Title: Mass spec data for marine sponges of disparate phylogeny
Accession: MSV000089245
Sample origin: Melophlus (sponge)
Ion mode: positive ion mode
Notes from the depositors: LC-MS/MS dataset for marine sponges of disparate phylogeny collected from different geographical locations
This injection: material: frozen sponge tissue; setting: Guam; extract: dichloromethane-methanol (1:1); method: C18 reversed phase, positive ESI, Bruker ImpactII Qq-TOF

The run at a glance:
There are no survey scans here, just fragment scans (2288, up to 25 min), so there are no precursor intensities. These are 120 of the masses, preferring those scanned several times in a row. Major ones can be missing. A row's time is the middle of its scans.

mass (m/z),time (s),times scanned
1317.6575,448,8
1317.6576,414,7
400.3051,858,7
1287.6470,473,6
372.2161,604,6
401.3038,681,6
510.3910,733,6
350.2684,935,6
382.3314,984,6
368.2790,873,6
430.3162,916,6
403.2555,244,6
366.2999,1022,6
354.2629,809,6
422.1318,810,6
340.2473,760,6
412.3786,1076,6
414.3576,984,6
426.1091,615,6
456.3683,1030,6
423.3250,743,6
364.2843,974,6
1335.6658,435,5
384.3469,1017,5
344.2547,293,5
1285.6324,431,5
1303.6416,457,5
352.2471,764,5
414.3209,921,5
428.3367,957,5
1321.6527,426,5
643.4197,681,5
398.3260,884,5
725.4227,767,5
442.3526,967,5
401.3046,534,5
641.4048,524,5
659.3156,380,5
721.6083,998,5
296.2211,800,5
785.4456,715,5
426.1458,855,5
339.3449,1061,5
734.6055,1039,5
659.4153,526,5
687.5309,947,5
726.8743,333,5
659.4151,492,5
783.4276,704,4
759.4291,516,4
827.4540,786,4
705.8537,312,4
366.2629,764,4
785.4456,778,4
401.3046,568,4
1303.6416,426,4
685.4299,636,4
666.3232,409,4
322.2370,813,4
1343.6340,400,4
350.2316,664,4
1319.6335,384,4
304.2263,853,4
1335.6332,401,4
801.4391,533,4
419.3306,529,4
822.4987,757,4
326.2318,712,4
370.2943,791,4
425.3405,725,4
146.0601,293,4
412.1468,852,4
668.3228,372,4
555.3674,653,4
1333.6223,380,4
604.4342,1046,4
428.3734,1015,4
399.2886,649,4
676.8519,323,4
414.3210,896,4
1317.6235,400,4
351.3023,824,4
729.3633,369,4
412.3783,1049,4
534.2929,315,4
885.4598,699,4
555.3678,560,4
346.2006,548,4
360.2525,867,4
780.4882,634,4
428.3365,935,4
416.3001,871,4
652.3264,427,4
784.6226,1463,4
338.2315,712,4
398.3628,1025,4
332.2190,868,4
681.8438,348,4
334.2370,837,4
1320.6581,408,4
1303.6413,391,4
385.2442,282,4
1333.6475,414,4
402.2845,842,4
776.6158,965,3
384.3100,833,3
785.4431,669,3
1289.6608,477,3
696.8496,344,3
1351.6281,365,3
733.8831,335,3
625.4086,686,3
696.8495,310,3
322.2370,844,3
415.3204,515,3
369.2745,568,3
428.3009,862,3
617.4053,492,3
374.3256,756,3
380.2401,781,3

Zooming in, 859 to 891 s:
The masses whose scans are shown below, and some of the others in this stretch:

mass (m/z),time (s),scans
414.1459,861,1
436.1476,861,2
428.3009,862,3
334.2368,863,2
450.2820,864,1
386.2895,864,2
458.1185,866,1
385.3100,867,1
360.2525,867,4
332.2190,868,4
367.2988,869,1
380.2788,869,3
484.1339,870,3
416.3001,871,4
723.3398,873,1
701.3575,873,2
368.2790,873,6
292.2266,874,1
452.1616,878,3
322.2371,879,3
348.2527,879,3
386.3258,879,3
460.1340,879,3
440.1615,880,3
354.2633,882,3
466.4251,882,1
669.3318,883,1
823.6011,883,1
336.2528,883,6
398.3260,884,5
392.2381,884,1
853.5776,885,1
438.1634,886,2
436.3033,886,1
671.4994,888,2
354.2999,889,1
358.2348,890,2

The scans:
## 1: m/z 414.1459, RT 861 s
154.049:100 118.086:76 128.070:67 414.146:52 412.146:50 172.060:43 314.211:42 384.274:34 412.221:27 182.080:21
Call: Fragments with one fitting formula: 118.086 C5H12NO2+. Formula: undetermined. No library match.

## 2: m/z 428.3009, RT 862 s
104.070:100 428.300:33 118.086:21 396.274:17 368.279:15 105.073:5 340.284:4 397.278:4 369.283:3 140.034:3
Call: Losses from the precursor: CH4O to 396.274, C2H4O2 to 368.279. Ion formula probably C23H42NO6+.

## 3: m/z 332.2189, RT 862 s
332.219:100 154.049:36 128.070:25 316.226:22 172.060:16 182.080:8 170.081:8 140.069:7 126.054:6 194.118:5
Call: Likely CCCCCCCCCCCC(=O)c1c(O)c(C)n(C)c1O or a close isomer (C18H31NO3, [M+Na]+). Class: Organooxygen compounds. Another ion of the same compound would help confirm this.

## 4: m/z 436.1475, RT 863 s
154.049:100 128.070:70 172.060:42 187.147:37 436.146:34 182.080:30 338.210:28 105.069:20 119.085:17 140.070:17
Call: Fragments with one fitting formula: 119.085 C9H11+, 105.069 C8H9+. Candidate ion formulas, none certain: C21H21F3N3O4+, score 0.44. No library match.

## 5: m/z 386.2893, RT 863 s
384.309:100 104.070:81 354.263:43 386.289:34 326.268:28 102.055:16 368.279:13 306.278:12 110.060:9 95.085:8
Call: Losses from the precursor: H2O to 368.279, CH4O to 354.263, C2H4O2 to 326.268. C21H40NO5+; most likely C21H39NO5 as [M+H]+. No structure assigned.

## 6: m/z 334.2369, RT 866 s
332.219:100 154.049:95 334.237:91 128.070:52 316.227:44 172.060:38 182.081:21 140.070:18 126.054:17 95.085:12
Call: Losses from the precursor: H2O to 316.227. C20H32NO3+; most likely C20H31NO3 as [M+H]+. No structure assigned.

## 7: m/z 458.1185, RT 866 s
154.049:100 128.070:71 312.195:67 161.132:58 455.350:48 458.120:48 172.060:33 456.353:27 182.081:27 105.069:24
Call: Fragments with one fitting formula: 161.132 C12H17+, 105.069 C8H9+. Formula: undetermined. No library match.

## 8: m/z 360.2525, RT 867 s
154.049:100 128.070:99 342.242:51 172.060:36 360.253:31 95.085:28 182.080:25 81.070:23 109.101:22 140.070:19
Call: C22H34NO3+; most likely C22H33NO3 as [M+H]+. No structure assigned.

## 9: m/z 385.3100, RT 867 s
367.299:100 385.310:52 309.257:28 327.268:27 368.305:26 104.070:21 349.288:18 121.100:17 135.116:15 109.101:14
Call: Composition C26H41O2+; not identified further.

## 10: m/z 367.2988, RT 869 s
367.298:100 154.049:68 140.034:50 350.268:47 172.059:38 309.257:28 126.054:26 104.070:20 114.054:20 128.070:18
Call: Composition C26H39O+; not identified further. Another ion of the same compound would help confirm this.

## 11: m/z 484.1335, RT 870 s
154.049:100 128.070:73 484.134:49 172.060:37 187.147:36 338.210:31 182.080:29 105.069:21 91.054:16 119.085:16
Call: Fragments with one fitting formula: 119.085 C9H11+, 105.069 C8H9+, 91.054 C7H7+. Often a marker: 91.054 (benzyl or tropylium); isomers are possible. Candidate ion formulas, none certain: C23H22N3O9+, score 0.29. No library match.

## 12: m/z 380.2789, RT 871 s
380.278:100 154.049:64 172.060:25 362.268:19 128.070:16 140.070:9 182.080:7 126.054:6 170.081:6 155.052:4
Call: Losses from the precursor: H2O to 362.268. C22H38NO4+; most likely C22H37NO4 as [M+H]+. No structure assigned.

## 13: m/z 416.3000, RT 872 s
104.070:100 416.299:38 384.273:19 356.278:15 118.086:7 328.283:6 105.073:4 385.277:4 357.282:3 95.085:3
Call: Ion formula probably C22H42NO6+.

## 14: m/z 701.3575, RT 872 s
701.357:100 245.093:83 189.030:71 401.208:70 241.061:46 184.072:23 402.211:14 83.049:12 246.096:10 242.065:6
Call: Ion formula probably C35H59O10P2+.

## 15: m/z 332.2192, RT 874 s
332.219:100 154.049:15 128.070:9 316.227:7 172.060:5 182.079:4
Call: Likely CCCCCCCCCCCC(=O)c1c(O)c(C)n(C)c1O or a close isomer (C18H31NO3, [M+Na]+). Class: Organooxygen compounds. Another ion of the same compound would help confirm this.

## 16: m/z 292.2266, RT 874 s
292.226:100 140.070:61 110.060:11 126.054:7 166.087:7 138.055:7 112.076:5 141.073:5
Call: Composition C18H30NO2+; not identified further.

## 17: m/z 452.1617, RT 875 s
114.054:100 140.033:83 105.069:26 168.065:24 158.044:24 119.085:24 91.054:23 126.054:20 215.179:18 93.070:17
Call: Fragments with one fitting formula: 140.033 C6H6NO3+, 119.085 C9H11+, 114.054 C5H8NO2+, 105.069 C8H9+, 91.054 C7H7+. Often a marker: 91.054 (benzyl or tropylium); isomers are possible. Candidate ion formulas, none certain: C25H27NO5P+, score 0.33. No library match.

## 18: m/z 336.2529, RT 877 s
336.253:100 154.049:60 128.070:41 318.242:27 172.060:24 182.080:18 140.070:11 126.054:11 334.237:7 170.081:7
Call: Losses from the precursor: H2O to 318.242. C20H34NO3+; most likely C20H33NO3 as [M+H]+. No structure assigned.

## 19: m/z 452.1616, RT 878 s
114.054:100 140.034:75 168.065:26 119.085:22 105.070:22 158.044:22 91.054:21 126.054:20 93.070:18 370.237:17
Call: Fragments with one fitting formula: 140.034 C6H6NO3+, 119.085 C9H11+, 114.054 C5H8NO2+, 105.070 C8H9+, 91.054 C7H7+. Often a marker: 91.054 (benzyl or tropylium); isomers are possible. Candidate ion formulas, none certain: C25H27NO5P+, score 0.33. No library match.

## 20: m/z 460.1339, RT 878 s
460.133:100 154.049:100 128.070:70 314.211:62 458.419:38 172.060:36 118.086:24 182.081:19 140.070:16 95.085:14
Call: Fragments with one fitting formula: 118.086 C5H12NO2+, 95.085 C7H11+. Formula: undetermined. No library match.

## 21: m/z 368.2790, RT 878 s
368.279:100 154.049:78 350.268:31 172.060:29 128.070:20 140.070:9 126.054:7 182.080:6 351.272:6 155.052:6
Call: Composition C21H38NO4+; not identified further.

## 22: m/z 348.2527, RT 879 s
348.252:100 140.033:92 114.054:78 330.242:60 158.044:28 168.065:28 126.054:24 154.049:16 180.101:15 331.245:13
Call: Composition C21H34NO3+; not identified further.

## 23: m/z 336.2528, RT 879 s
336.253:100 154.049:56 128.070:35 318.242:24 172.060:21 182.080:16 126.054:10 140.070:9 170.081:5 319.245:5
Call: Losses from the precursor: H2O to 318.242. C20H34NO3+; most likely C20H33NO3 as [M+H]+. No structure assigned.

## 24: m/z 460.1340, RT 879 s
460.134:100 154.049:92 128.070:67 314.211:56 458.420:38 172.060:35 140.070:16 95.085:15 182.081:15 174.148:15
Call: Fragments with one fitting formula: 95.085 C7H11+. Formula: undetermined. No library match.

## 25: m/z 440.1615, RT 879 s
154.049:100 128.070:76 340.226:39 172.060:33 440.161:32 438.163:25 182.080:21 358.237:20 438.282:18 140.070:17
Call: Formula: undetermined. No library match.

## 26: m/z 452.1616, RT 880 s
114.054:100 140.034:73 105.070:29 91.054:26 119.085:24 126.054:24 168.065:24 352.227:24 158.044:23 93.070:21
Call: Fragments with one fitting formula: 140.034 C6H6NO3+, 119.085 C9H11+, 114.054 C5H8NO2+, 105.070 C8H9+, 91.054 C7H7+. Often a marker: 91.054 (benzyl or tropylium); isomers are possible. Candidate ion formulas, none certain: C25H27NO5P+, score 0.33. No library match.

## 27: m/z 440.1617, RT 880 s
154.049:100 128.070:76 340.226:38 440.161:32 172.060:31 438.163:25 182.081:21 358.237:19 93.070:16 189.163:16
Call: Fragments with one fitting formula: 93.070 C7H9+. Formula: undetermined. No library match.

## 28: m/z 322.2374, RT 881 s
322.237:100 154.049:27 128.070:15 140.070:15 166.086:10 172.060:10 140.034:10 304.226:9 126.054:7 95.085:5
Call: Composition C19H32NO3+; not identified further.

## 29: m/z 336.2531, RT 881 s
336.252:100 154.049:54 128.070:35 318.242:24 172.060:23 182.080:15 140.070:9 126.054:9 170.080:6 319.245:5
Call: Losses from the precursor: H2O to 318.242. C20H34NO3+; most likely C20H33NO3 as [M+H]+. No structure assigned.

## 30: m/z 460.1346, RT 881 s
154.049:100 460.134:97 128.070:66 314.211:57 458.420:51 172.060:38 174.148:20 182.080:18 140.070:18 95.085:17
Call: Fragments with one fitting formula: 95.085 C7H11+. Formula: undetermined. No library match.

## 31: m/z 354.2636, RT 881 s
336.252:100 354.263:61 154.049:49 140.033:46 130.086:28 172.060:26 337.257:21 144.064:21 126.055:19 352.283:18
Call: C20H36NO4+; most likely C20H35NO4 as [M+H]+. No structure assigned.

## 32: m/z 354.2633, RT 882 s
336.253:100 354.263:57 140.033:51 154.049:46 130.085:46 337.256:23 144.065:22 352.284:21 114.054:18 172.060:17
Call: C20H36NO4+; most likely C20H35NO4 as [M+H]+. No structure assigned.

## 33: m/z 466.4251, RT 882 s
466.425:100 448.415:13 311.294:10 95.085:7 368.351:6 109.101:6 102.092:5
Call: Composition C29H56NO3+; not identified further.

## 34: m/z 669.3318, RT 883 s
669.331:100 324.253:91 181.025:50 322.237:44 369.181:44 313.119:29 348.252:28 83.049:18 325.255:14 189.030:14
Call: Formula: undetermined. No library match.

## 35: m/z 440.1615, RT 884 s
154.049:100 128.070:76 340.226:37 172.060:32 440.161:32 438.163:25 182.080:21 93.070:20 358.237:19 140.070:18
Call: Fragments with one fitting formula: 93.070 C7H9+. Formula: undetermined. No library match.

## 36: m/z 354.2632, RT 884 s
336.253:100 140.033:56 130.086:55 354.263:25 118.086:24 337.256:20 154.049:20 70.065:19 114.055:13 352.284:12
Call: C20H36NO4+; most likely C20H35NO4 as [M+H]+. No structure assigned.

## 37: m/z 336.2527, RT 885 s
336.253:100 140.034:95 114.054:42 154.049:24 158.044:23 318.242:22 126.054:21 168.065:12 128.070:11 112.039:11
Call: Losses from the precursor: H2O to 318.242. C20H34NO3+; most likely C20H33NO3 as [M+H]+. No structure assigned.

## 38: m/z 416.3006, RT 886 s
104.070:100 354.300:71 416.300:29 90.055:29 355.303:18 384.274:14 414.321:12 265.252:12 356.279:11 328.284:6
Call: Losses from the precursor: CH4O to 384.274, C2H4O2 to 356.279. Ion formula probably C22H42NO6+. The call may need more than this one scan.

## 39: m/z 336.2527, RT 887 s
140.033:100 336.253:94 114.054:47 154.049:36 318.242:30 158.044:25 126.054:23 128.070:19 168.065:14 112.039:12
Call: Losses from the precursor: H2O to 318.242. C20H34NO3+; most likely C20H33NO3 as [M+H]+. No structure assigned.

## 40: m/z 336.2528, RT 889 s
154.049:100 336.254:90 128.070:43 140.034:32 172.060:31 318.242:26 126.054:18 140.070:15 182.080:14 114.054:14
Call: Losses from the precursor: H2O to 318.242. C20H34NO3+; most likely C20H33NO3 as [M+H]+. No structure assigned.

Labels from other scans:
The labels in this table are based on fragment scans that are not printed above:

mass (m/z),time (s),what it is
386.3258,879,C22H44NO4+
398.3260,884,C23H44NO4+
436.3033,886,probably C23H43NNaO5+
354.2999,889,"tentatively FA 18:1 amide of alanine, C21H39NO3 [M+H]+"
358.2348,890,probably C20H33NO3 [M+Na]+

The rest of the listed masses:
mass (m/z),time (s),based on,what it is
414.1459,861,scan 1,unknown
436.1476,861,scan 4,unknown
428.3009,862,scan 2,tentatively C23H42NO6+
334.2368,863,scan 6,probably C20H31NO3 [M+H]+
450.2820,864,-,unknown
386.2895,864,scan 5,probably C21H39NO5 [M+H]+
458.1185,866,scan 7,unknown
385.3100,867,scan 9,C26H41O2+
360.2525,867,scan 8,probably C22H33NO3 [M+H]+
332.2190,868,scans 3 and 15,"likely CCCCCCCCCCCC(=O)c1c(O)c(C)n(C)c1O or an isomer, C18H31NO3 [M+Na]+"
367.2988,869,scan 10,probably C26H39O+
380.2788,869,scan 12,probably C22H37NO4 [M+H]+
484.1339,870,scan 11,unknown
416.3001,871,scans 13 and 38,tentatively C22H42NO6+
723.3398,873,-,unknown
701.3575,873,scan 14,tentatively C35H59O10P2+
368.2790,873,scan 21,C21H38NO4+
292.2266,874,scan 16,C18H30NO2+
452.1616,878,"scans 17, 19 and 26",unknown
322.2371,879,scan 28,C19H32NO3+
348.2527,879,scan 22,C21H34NO3+
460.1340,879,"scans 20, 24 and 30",unknown
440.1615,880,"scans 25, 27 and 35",unknown
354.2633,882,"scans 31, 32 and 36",probably C20H35NO4 [M+H]+
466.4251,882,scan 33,C29H56NO3+
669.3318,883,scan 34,unknown
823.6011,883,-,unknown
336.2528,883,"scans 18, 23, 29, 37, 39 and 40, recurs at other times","probably C20H33NO3 [M+H]+ (perhaps background, or a peak's tail)"
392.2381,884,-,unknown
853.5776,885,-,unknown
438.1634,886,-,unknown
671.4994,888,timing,probably [2M+H]+ of the molecule that gives 358.2348 (C20H33NO3)

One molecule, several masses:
- At 890 s, 2 masses probably come from one molecule, C20H33NO3: 358.2348 [M+Na]+ and 671.4994 [2M+H]+.